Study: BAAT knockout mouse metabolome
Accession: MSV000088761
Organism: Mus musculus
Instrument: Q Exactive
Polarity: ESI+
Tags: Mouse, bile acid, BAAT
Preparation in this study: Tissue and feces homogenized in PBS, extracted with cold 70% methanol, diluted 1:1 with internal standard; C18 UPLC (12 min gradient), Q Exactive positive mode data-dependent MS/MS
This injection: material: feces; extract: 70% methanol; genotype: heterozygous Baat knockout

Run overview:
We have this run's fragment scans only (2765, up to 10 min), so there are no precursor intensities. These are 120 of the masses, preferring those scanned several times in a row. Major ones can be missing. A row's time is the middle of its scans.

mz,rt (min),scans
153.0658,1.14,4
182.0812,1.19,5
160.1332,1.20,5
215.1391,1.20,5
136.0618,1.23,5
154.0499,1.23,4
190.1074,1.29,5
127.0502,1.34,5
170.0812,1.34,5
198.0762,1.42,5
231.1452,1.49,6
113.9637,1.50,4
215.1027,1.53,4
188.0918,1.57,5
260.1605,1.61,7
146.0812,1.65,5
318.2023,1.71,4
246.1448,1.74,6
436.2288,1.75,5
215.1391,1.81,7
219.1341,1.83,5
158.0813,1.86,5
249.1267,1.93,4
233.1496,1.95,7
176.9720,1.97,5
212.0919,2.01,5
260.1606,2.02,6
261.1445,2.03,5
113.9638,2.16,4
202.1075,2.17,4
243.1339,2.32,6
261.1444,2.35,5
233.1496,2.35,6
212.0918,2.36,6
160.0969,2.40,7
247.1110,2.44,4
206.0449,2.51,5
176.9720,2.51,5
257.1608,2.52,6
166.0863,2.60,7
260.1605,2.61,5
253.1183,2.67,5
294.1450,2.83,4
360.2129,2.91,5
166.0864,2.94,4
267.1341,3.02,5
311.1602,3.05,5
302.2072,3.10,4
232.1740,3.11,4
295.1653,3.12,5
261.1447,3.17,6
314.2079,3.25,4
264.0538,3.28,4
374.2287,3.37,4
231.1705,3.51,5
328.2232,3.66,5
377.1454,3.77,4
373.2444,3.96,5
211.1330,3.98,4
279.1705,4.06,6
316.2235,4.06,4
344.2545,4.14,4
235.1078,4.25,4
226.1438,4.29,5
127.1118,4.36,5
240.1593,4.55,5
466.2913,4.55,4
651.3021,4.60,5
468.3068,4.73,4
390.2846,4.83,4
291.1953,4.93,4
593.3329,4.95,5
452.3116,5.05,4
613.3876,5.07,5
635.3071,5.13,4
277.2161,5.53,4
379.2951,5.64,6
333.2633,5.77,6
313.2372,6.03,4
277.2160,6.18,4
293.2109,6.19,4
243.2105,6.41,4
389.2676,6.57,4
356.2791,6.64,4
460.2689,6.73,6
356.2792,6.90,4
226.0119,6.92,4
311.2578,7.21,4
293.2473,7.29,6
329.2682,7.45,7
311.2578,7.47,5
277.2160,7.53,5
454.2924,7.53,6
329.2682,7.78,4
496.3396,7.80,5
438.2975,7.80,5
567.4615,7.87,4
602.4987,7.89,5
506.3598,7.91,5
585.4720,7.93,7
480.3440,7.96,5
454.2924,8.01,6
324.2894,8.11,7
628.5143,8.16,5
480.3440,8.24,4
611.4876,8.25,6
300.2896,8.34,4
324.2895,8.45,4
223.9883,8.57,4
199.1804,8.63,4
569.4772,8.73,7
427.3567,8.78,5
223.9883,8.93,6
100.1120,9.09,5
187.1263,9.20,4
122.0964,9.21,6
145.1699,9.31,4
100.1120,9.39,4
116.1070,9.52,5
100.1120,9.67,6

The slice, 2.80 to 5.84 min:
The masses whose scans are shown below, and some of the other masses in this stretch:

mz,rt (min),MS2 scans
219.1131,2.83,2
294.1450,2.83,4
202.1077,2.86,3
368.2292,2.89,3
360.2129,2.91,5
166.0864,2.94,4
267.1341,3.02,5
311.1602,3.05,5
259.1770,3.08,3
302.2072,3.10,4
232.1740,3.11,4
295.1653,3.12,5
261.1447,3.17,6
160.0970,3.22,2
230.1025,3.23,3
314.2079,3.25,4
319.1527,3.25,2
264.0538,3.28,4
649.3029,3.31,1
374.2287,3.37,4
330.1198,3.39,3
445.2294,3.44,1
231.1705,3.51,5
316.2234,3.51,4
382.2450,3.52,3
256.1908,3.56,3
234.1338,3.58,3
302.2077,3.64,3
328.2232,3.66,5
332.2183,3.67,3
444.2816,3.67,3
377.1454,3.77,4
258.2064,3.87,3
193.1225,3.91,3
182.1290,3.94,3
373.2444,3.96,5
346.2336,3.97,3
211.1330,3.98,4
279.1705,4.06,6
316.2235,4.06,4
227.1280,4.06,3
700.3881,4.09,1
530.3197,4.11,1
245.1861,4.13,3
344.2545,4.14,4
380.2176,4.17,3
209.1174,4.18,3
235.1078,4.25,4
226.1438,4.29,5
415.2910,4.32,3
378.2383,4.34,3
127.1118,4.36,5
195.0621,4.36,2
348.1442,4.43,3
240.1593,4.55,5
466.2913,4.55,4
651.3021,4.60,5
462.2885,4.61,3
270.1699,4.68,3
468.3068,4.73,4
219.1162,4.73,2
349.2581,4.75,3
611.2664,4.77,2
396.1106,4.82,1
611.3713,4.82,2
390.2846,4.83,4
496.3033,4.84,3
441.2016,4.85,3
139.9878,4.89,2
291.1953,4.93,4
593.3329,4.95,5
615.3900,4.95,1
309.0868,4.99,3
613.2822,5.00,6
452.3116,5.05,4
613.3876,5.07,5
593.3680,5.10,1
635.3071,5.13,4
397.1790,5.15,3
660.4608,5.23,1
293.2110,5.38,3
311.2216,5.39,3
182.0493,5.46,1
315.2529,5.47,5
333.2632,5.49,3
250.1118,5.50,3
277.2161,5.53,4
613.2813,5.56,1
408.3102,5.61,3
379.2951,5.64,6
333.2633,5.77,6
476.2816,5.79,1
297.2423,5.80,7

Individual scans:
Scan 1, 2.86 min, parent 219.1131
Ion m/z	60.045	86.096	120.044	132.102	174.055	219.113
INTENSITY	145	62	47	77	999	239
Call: Tentative composition C12H15N2O2+. This ion alone may not settle the call.
Peak formulas, by exact mass:
m/z 60.045 C2H6NO+
m/z 120.044 C7H6NO+ (C5H9NO lost)
m/z 174.055 C10H8NO2+ (C2H7N lost)
m/z 219.113 C12H15N2O2+ precursor

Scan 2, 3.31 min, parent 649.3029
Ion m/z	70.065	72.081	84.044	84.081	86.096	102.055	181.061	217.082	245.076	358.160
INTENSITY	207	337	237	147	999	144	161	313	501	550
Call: Small ions: 102.055 C4H8NO2+, 86.096 C5H12N+, 84.081 C5H10N+, 84.044 C4H6NO+, 72.081 C4H10N+, 70.065 C4H8N+. Commonly read as 86.096 (leucine or isoleucine immonium), 84.044 (glutamate or glutamine fragment), 70.065 (proline immonium), though other structures fit.

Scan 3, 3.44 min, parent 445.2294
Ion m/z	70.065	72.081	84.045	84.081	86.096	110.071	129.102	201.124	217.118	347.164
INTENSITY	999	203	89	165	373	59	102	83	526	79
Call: Likely formula C19H32N4O8 ([M+H]+, ion C19H33N4O8+). Class: Polypeptides.
Peak formulas, by exact mass:
m/z 70.065 C4H8N+
m/z 72.081 C4H10N+
m/z 84.045 C4H6NO+
m/z 84.081 C5H10N+
m/z 86.096 C5H12N+
m/z 110.071 C5H8N3+
m/z 129.102 C6H13N2O+
m/z 201.124 C9H17N2O3+
m/z 217.118 C9H17N2O4+

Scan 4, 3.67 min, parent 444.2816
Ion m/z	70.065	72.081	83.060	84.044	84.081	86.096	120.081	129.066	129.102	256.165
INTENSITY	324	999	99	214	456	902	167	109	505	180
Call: Likely formula C20H37N5O6 ([M+H]+, ion C20H38N5O6+).
Peak formulas, by exact mass:
m/z 70.065 C4H8N+
m/z 72.081 C4H10N+
m/z 83.060 C4H7N2+
m/z 84.044 C4H6NO+
m/z 84.081 C5H10N+
m/z 86.096 C5H12N+
m/z 120.081 C8H10N+
m/z 129.066 C5H9N2O2+
m/z 129.102 C6H13N2O+
m/z 256.165 C12H22N3O3+

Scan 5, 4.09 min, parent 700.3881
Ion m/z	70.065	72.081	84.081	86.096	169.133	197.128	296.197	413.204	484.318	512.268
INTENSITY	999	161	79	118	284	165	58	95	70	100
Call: Likely formula C31H53N7O11 ([M+H]+, ion C31H54N7O11+). Class: Polypeptides.
Peak formulas, by exact mass:
m/z 70.065 C4H8N+
m/z 72.081 C4H10N+
m/z 84.081 C5H10N+
m/z 86.096 C5H12N+
m/z 169.133 C9H17N2O+
m/z 197.128 C10H17N2O2+
m/z 296.197 C15H26N3O3+
m/z 413.204 C18H29N4O7+
m/z 512.268 C18H38N7O10+

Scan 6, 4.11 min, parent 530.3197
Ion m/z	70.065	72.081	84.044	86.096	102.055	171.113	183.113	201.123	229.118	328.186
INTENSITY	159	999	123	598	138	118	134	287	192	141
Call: Likely formula C24H43N5O8 ([M+H]+, ion C24H44N5O8+). Class: Carboxylic acids and derivatives.
Peak formulas, by exact mass:
m/z 70.065 C4H8N+
m/z 72.081 C4H10N+
m/z 84.044 C4H6NO+
m/z 86.096 C5H12N+
m/z 102.055 C4H8NO2+
m/z 171.113 C8H15N2O2+
m/z 183.113 C9H15N2O2+
m/z 201.123 C9H17N2O3+
m/z 229.118 C10H17N2O4+
m/z 328.186 C15H26N3O5+

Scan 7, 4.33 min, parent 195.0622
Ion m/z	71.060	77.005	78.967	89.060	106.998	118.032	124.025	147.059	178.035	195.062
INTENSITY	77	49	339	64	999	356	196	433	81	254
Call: The ion is C6H15N2OS2+.
Peak formulas, by exact mass:
m/z 71.060 C3H7N2+
m/z 77.005 C2H5OS+
m/z 78.967 CH3S2+
m/z 106.998 C3H7S2+ (C3H8N2O lost)
m/z 118.032 C4H8NOS+ (C2H7NS lost)
m/z 124.025 C3H10NS2+ (C3H5NO lost)
m/z 147.059 C5H11N2OS+ (CH4S lost)
m/z 178.035 C6H12NOS2+ (NH3 lost)
m/z 195.062 C6H15N2OS2+ precursor

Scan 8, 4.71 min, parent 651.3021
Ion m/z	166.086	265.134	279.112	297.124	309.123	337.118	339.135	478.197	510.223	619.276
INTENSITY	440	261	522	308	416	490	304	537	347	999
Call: Likely formula C34H42N4O9 ([M+H]+, ion C34H43N4O9+). Class: Tetrapyrroles and derivatives.
Peak formulas, by exact mass:
m/z 166.086 C9H12NO2+
m/z 265.134 C17H17N2O+
m/z 279.112 C17H15N2O2+
m/z 297.124 C17H17N2O3+
m/z 309.123 C18H17N2O3+
m/z 337.118 C19H17N2O4+
m/z 339.135 C19H19N2O4+
m/z 478.197 C26H28N3O6+
m/z 510.223 C27H32N3O7+
m/z 619.276 C33H39N4O8+ (CH4O lost)
Structure candidates for C34H42N4O9 [M+H]+, most likely first:
COC(=O)C1C(=O)c2c([nH]c(CC3NC(=O)C(C)=C3CCO)c2C)C1c1[nH]c(CC2NC(=O)C(CCO)=C2C)c(C)c1CCC(=O)O (in silico): 0.06
COC(=O)C1C(=O)c2c([nH]c(Cc3[nH]c(C=O)c(C)c3CCO)c2C)C1c1[nH]c(CC2NC(=O)C(CO)C2C)c(C)c1CCC(=O)O (in silico): 0.04
not listed: 0.90

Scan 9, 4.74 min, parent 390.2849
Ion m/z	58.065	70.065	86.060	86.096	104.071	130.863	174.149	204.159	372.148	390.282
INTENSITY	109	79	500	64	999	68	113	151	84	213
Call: Tentative composition C20H40NO6+. This scan alone may not settle the call.
Peak formulas, by exact mass:
m/z 58.065 C3H8N+
m/z 70.065 C4H8N+
m/z 86.060 C4H8NO+
m/z 86.096 C5H12N+
m/z 104.071 C4H10NO2+
m/z 174.149 C9H20NO2+
m/z 204.159 C10H22NO3+
m/z 390.282 C20H40NO6+ precursor

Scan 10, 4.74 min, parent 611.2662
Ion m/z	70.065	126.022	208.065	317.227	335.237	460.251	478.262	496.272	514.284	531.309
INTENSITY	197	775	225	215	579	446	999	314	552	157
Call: Likely formula C26H43NO10S2 ([M+NH4]+, ion C26H47N2O10S2+).
Peak formulas, by exact mass:
m/z 70.065 C4H8N+
m/z 126.022 C2H8NO3S+
m/z 208.065 C7H14NO4S+
m/z 514.284 C26H44NO7S+ (H3NO3S lost)
m/z 531.309 C26H47N2O7S+ (SO3 lost)
Structure candidates for C26H43NO10S2 [M+NH4]+, most likely first:
CC(CCC(=O)NCCS(=O)(=O)O)C1CCC2C3C(=O)CC4CC(OS(=O)(=O)O)CCC4(C)C3CC(O)C12C (in silico): 0.06
CC(CCC(=O)NCCS(=O)(=O)O)C1CCC2C3C(OS(=O)(=O)O)CC4CC(=O)CCC4(C)C3CC(O)C12C (in silico): 0.04
not listed: 0.90

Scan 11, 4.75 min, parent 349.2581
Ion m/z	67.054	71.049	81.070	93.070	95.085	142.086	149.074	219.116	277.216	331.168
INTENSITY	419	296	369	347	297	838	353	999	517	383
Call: Likely formula C18H36O6 ([M+H]+, ion C18H37O6+). Class: Fatty Acyls.
Peak formulas, by exact mass:
m/z 67.054 C5H7+
m/z 71.049 C4H7O+
m/z 81.070 C6H9+
m/z 93.070 C7H9+
m/z 95.085 C7H11+
m/z 277.216 C18H29O2+
Structure candidates for C18H36O6 [M+H]+, most likely first:
9,10,12,13-Tetrahydroxyoctadecanoic acid, CCCCCC(O)C(O)CC(O)C(O)CCCCCCCC(=O)O: 0.18
O=C(O)CCCCCCCC(O)CCC(O)C(O)CCCCCO (in silico): 0.05
not listed: 0.77

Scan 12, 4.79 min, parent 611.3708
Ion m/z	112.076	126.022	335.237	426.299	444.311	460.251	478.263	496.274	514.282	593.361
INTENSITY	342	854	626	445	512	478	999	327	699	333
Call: Precursor loses H2O to 593.361. Small ions: 112.076 C6H10NO+.

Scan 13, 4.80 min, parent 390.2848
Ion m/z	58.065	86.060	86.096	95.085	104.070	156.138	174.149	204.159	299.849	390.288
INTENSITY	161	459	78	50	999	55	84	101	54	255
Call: Tentative composition C20H40NO6+. This scan alone may not settle the call.
Peak formulas, by exact mass:
m/z 58.065 C3H8N+
m/z 86.060 C4H8NO+
m/z 86.096 C5H12N+
m/z 95.085 C7H11+
m/z 104.070 C4H10NO2+
m/z 156.138 C9H18NO+
m/z 174.149 C9H20NO2+
m/z 204.159 C10H22NO3+
m/z 390.288 C20H40NO6+ precursor

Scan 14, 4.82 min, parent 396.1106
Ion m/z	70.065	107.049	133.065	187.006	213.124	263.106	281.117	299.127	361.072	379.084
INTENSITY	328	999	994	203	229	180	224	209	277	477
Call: The ion is C18H22NO7S+. Class: Furanoid lignans.
Peak formulas, by exact mass:
m/z 107.049 C7H7O+
m/z 133.065 C9H9O+
m/z 187.006 C7H7O4S+
m/z 299.127 C18H19O4+ (H3NO3S lost)
m/z 379.084 C18H19O7S+ (NH3 lost)

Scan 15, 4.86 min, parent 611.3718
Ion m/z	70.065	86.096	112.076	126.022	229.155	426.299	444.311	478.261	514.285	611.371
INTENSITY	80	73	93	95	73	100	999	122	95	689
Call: Small ions: 112.076 C6H10NO+, 86.096 C5H12N+, 70.065 C4H8N+.

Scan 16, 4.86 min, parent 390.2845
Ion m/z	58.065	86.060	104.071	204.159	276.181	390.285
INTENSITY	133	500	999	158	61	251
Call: Tentative composition C20H40NO6+. This scan alone may not settle the call.
Peak formulas, by exact mass:
m/z 58.065 C3H8N+
m/z 86.060 C4H8NO+
m/z 104.071 C4H10NO2+
m/z 204.159 C10H22NO3+
m/z 276.181 C13H26NO5+
m/z 390.285 C20H40NO6+ precursor

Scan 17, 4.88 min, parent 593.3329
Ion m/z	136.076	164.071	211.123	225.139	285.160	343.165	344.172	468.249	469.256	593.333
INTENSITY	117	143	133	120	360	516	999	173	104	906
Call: Likely formula C33H44N4O6 ([M+H]+, ion C33H45N4O6+). Class: Tetrapyrroles and derivatives.
Peak formulas, by exact mass:
m/z 136.076 C8H10NO+
m/z 164.071 C9H10NO2+
m/z 211.123 C14H15N2+
m/z 225.139 C15H17N2+
m/z 285.160 C17H21N2O2+
m/z 343.165 C19H23N2O4+
m/z 344.172 C19H24N2O4+•
m/z 468.249 C26H34N3O5+
m/z 469.256 C26H35N3O5+•
m/z 593.333 C33H45N4O6+ precursor
Structure candidates for C33H44N4O6 [M+H]+, most likely first:
CCC1=C(C)C(CC2=NC(=Cc3[nH]c(CC4NC(=O)C(C)C4CC)c(C)c3CCC(=O)O)C(CCC(=O)O)=C2C)NC1=O (in silico): 0.17
not listed: 0.83

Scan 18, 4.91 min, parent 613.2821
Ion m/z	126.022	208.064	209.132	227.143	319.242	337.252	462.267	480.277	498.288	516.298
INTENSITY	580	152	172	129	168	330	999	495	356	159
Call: The ion is C26H49N2O10S2+. Class: Steroids and steroid derivatives.
Peak formulas, by exact mass:
m/z 126.022 C2H8NO3S+
m/z 208.064 C7H14NO4S+
m/z 227.143 C16H19O+
m/z 516.298 C26H46NO7S+ (H3NO3S lost)

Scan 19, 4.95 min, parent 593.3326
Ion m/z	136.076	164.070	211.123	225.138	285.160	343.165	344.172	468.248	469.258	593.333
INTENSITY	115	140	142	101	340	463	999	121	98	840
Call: Likely formula C33H44N4O6 ([M+H]+, ion C33H45N4O6+). Class: Tetrapyrroles and derivatives.
Peak formulas, by exact mass:
m/z 136.076 C8H10NO+
m/z 164.070 C9H10NO2+
m/z 211.123 C14H15N2+
m/z 225.138 C15H17N2+
m/z 285.160 C17H21N2O2+
m/z 343.165 C19H23N2O4+
m/z 344.172 C19H24N2O4+•
m/z 468.248 C26H34N3O5+
m/z 469.258 C28H37O6+
m/z 593.333 C33H45N4O6+ precursor
Structure candidates for C33H44N4O6 [M+H]+, most likely first:
CCC1=C(C)C(CC2=NC(=Cc3[nH]c(CC4NC(=O)C(C)C4CC)c(C)c3CCC(=O)O)C(CCC(=O)O)=C2C)NC1=O (in silico): 0.17
not listed: 0.83

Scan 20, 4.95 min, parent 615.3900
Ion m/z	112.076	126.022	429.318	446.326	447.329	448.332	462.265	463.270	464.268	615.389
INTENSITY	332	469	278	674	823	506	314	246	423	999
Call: Small ions: 112.076 C6H10NO+.

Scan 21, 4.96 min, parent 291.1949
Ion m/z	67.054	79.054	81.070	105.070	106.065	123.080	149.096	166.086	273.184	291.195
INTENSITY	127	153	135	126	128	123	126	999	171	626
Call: The ion is C18H27O3+.
Peak formulas, by exact mass:
m/z 67.054 C5H7+
m/z 79.054 C6H7+
m/z 81.070 C6H9+
m/z 105.070 C8H9+
m/z 123.080 C8H11O+
m/z 149.096 C10H13O+
m/z 273.184 C18H25O2+ (H2O lost)
m/z 291.195 C18H27O3+ precursor

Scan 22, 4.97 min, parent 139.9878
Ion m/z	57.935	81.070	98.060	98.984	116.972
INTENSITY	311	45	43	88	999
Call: Reads as inorganic or metal-containing ion.

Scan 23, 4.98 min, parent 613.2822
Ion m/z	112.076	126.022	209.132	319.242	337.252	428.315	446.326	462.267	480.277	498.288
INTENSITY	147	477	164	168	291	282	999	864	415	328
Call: The ion is C26H49N2O10S2+.

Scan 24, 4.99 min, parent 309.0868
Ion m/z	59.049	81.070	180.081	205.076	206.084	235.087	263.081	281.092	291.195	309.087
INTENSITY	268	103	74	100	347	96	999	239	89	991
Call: [M+H]+ of C17H12N2O4, probably Flazin, O=C(O)c1cc2c([nH]c3ccccc32)c(-c2ccc(CO)o2)n1. Class: Harmala alkaloids.
Peak formulas, by exact mass:
m/z 180.081 C13H10N+
m/z 205.076 C14H9N2+
m/z 206.084 C14H10N2+•
m/z 235.087 C15H11N2O+ (C2H2O3 lost)
m/z 263.081 C16H11N2O2+ (CH2O2 lost)
m/z 281.092 C16H13N2O3+ (CO lost)
m/z 309.087 C17H13N2O4+ precursor
Structure candidates for C17H12N2O4 [M+H]+, most likely first:
Flazin, O=C(O)c1cc2c([nH]c3ccccc32)c(-c2ccc(CO)o2)n1: 0.72
not listed: 0.28

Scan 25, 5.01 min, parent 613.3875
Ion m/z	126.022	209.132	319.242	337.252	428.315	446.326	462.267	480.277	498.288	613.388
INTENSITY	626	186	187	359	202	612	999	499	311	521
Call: Tentative composition C32H57N2O7S+.
Peak formulas, by exact mass:
m/z 126.022 C2H8NO3S+
m/z 428.315 C27H42NO3+
m/z 446.326 C27H44NO4+
m/z 480.277 C26H42NO5S+
m/z 498.288 C26H44NO6S+
m/z 613.388 C32H57N2O7S+ precursor

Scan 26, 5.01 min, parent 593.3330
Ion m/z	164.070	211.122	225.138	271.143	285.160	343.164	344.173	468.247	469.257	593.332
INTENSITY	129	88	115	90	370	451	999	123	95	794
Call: Likely formula C33H44N4O6 ([M+H]+, ion C33H45N4O6+). Class: Tetrapyrroles and derivatives.
Peak formulas, by exact mass:
m/z 164.070 C9H10NO2+
m/z 211.122 C14H15N2+
m/z 225.138 C15H17N2+
m/z 271.143 C16H19N2O2+
m/z 285.160 C17H21N2O2+
m/z 343.164 C19H23N2O4+
m/z 344.173 C19H24N2O4+•
m/z 468.247 C26H34N3O5+
m/z 593.332 C33H45N4O6+ precursor
Structure candidates for C33H44N4O6 [M+H]+, most likely first:
CCC1=C(C)C(CC2=NC(=Cc3[nH]c(CC4NC(=O)C(C)C4CC)c(C)c3CCC(=O)O)C(CCC(=O)O)=C2C)NC1=O (in silico): 0.17
not listed: 0.83

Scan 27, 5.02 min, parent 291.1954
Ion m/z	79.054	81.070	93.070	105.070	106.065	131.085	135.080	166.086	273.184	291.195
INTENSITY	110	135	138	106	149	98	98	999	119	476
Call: The ion is C18H27O3+. Some main peaks are unassigned, so the spectrum may be mixed.

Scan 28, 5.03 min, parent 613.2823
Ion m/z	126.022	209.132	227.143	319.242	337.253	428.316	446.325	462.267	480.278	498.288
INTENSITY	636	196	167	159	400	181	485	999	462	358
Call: The ion is C26H49N2O10S2+. Class: Steroids and steroid derivatives.
Peak formulas, by exact mass:
m/z 126.022 C2H8NO3S+
m/z 227.143 C16H19O+

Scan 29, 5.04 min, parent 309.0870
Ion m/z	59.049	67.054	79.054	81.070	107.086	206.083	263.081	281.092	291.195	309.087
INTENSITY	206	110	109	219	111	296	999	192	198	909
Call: [M+H]+ of C17H12N2O4, probably Flazin, O=C(O)c1cc2c([nH]c3ccccc32)c(-c2ccc(CO)o2)n1. Class: Harmala alkaloids.
Peak formulas, by exact mass:
m/z 67.054 C5H7+
m/z 79.054 C6H7+
m/z 206.083 C14H10N2+•
m/z 263.081 C16H11N2O2+ (CH2O2 lost)
m/z 281.092 C16H13N2O3+ (CO lost)
m/z 309.087 C17H13N2O4+ precursor
Structure candidates for C17H12N2O4 [M+H]+, most likely first:
Flazin, O=C(O)c1cc2c([nH]c3ccccc32)c(-c2ccc(CO)o2)n1: 0.71
not listed: 0.29

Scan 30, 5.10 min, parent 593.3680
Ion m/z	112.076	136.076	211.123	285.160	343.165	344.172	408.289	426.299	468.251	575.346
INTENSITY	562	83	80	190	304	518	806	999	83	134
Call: Small ions: 136.076 C8H10NO+, 112.076 C6H10NO+.

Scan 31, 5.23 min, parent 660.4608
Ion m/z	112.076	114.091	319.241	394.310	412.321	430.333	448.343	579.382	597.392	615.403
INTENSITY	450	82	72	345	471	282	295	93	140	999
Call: Precursor loses C2H7N to 615.403. Small ions: 114.091 C6H12NO+, 112.076 C6H10NO+. Ranked ion formulas (unconfirmed): C42H62NO5+ 0.32.

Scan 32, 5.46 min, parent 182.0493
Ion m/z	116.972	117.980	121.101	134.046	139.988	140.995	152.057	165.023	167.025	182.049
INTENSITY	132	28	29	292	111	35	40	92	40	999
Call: Likely formula C6H7N5S ([M+H]+, ion C6H8N5S+).
Peak formulas, by exact mass:
m/z 134.046 C5H4N5+ (CH4S lost)
m/z 165.023 C6H5N4S+ (NH3 lost)
m/z 182.049 C6H8N5S+ precursor
Structure candidates for C6H7N5S [M+H]+, most likely first:
6-Methylthioguanine, CSc1nc(N)nc2[nH]cnc12: 0.31
2-methylsulfanyl-7H-purin-6-amine, CSc1nc(N)c2[nH]cnc2n1: 0.20
8-methylsulfanyl-5H-purin-6-amine, CSC1=NC2C(N)=NC=NC2=N1: 0.05
not listed: 0.44

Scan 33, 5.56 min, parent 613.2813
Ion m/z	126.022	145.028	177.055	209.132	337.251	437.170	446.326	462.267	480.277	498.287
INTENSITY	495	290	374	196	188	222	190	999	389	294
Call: The ion is C26H49N2O10S2+. Class: Steroids and steroid derivatives.
Peak formulas, by exact mass:
m/z 126.022 C2H8NO3S+
m/z 145.028 C9H5O2+
m/z 177.055 C10H9O3+
m/z 337.251 C16H37N2O3S+
m/z 437.170 C18H31NO9S+•

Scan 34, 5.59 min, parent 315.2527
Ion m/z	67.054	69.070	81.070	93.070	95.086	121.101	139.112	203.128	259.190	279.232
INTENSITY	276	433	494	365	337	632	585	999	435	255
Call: [M+H]+ of C18H34O4, probably Dibutyl sebacate, CCCCOC(=O)CCCCCCCCC(=O)OCCCC. Class: Fatty Acyls.
Peak formulas, by exact mass:
m/z 67.054 C5H7+
m/z 69.070 C5H9+
m/z 81.070 C6H9+
m/z 93.070 C7H9+
m/z 95.086 C7H11+
m/z 121.101 C9H13+
m/z 139.112 C9H15O+
m/z 203.128 C10H19O4+
m/z 259.190 C14H27O4+ (C4H8 lost)
m/z 279.232 C18H31O2+ (2 H2O lost)
Structure candidates for C18H34O4 [M+H]+, most likely first:
Dibutyl sebacate, CCCCOC(=O)CCCCCCCCC(=O)OCCCC: 0.85
not listed: 0.15

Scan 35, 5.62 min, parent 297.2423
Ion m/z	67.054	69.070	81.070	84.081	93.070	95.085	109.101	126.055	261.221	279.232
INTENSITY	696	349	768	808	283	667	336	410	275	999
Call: Precursor loses H2O to 279.232, 2 H2O to 261.221. Small ions: 109.101 C8H13+, 95.085 C7H11+, 93.070 C7H9+, 84.081 C5H10N+, 81.070 C6H9+, 69.070 C5H9+, 67.054 C5H7+. Commonly read as 84.081 (lysine or pipecolate immonium), though other structures fit.

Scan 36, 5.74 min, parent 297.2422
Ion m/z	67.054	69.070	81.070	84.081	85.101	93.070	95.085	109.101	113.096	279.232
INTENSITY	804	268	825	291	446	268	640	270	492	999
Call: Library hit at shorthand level: FA 18:1;O2 | C18H34O4 | [M+H-H2O]+. Class: fatty acid.
Peak formulas, by exact mass:
m/z 67.054 C5H7+
m/z 69.070 C5H9+
m/z 81.070 C6H9+
m/z 85.101 C6H13+
m/z 93.070 C7H9+
m/z 95.085 C7H11+
m/z 109.101 C8H13+
m/z 113.096 C7H13O+
m/z 279.232 C18H31O2+ (H2O lost)

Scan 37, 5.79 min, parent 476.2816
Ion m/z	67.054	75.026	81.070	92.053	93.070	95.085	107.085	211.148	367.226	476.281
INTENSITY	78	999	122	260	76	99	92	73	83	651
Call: Likely formula C27H41NO4S ([M+H]+, ion C27H42NO4S+). Class: Steroids and steroid derivatives.
Peak formulas, by exact mass:
m/z 67.054 C5H7+
m/z 75.026 C3H7S+
m/z 81.070 C6H9+
m/z 92.053 C3H10NS+
m/z 93.070 C7H9+
m/z 95.085 C7H11+
m/z 107.085 C8H11+
m/z 211.148 C16H19+
m/z 367.226 C24H31O3+
m/z 476.281 C27H42NO4S+ precursor
Structure candidates for C27H41NO4S [M+H]+, most likely first:
CSCCNC(=O)CCC(C)C1CCC2C3CC(=O)C4CC(=O)CCC4(C)C3CC(=O)C12C (in silico): 0.17
CSCCNC(=O)CCC(C)C1CCC2C3C(=O)CC4CC(=O)CCC4(C)C3CC(=O)C12C (in silico): 0.06
not listed: 0.77

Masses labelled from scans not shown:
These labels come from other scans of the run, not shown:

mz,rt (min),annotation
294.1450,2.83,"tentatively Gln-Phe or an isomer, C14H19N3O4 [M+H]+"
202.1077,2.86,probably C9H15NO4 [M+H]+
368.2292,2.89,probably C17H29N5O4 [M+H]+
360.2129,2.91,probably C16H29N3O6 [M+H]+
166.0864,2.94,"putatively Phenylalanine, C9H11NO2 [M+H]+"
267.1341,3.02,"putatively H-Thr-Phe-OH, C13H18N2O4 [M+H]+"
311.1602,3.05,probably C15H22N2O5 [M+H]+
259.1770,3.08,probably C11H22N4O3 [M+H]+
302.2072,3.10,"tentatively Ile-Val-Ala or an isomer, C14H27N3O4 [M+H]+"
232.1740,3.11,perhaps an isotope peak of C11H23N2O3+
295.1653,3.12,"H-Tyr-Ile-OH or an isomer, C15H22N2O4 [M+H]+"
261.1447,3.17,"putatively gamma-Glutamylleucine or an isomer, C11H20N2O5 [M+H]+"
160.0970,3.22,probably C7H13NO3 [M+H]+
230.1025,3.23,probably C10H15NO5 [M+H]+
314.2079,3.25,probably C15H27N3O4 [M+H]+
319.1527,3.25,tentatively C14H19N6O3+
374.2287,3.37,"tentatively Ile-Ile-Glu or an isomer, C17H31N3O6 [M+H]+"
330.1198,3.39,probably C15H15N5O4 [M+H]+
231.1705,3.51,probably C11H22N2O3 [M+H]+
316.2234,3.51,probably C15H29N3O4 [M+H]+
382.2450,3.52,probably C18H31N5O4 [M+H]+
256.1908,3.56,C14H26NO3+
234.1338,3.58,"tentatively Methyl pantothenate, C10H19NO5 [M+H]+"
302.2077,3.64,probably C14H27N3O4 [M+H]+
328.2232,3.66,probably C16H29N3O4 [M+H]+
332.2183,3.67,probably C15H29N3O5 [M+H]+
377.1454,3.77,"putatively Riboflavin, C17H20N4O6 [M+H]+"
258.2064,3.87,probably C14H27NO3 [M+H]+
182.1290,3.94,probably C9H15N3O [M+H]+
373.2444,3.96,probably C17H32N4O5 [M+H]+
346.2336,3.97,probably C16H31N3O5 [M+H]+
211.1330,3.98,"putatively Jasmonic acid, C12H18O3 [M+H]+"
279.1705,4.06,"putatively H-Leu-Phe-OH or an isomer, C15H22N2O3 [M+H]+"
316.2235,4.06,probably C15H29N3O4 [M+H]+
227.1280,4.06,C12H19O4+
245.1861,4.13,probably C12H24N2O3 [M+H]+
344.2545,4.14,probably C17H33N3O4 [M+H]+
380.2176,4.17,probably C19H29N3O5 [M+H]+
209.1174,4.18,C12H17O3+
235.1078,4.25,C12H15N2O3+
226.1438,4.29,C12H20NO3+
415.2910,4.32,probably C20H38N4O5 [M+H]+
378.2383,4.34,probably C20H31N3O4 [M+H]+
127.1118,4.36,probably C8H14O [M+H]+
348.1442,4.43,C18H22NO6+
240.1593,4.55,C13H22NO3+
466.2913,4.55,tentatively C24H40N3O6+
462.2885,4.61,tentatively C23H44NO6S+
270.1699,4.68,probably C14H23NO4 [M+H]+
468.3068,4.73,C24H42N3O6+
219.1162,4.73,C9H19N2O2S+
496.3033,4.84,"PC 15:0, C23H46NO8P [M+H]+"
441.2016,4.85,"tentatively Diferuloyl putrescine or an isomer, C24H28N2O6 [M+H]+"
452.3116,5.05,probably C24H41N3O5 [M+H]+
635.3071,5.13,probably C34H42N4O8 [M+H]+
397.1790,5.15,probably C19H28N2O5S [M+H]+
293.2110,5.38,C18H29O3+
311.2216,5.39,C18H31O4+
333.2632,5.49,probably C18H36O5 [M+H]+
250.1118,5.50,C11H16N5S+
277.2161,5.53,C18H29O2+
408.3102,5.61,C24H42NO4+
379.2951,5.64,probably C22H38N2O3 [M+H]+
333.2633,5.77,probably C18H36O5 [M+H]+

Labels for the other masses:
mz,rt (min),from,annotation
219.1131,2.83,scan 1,tentatively C12H15N2O2+
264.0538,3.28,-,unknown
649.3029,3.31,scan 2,unknown
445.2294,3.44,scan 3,probably C19H32N4O8 [M+H]+
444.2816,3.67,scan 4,probably C20H37N5O6 [M+H]+
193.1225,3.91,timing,probably [M+H-H2O]+ of the molecule that gives 211.1330 (putatively Jasmonic acid)
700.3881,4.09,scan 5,probably C31H53N7O11 [M+H]+
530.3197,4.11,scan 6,probably C24H43N5O8 [M+H]+
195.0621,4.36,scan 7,C6H15N2OS2+
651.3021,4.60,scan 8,probably C34H42N4O9 [M+H]+
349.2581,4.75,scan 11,probably C18H36O6 [M+H]+
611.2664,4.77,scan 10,probably C26H43NO10S2 [M+NH4]+
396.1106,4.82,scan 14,C18H22NO7S+
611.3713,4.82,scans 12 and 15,unknown
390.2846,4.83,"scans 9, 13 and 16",tentatively C20H40NO6+
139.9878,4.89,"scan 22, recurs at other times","probably an inorganic or metal-containing ion (perhaps background, or a peak's tail)"
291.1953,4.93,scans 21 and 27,C18H27O3+
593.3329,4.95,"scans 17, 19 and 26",probably C33H44N4O6 [M+H]+
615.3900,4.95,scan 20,unknown
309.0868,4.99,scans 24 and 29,"likely Flazin, C17H12N2O4 [M+H]+"
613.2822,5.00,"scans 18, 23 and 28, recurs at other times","C26H49N2O10S2+ (perhaps background, or a peak's tail)"
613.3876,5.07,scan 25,tentatively C32H57N2O7S+
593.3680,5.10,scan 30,unknown
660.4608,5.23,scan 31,unknown
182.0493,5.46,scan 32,probably C6H7N5S [M+H]+
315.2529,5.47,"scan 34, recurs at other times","likely Dibutyl sebacate, C18H34O4 [M+H]+, usually a lab contaminant (perhaps background, or a peak's tail)"
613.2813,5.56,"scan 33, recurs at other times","C26H49N2O10S2+ (perhaps background, or a peak's tail)"
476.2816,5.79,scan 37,probably C27H41NO4S [M+H]+
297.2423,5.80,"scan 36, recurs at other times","putatively FA 18:1;O2, C18H34O4 [M+H-H2O]+ (perhaps background, or a peak's tail)"

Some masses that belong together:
- At 3.98 min, 2 masses probably come from one molecule, putatively Jasmonic acid (C12H18O3): 211.1330 [M+H]+ and 193.1225 [M+H-H2O]+.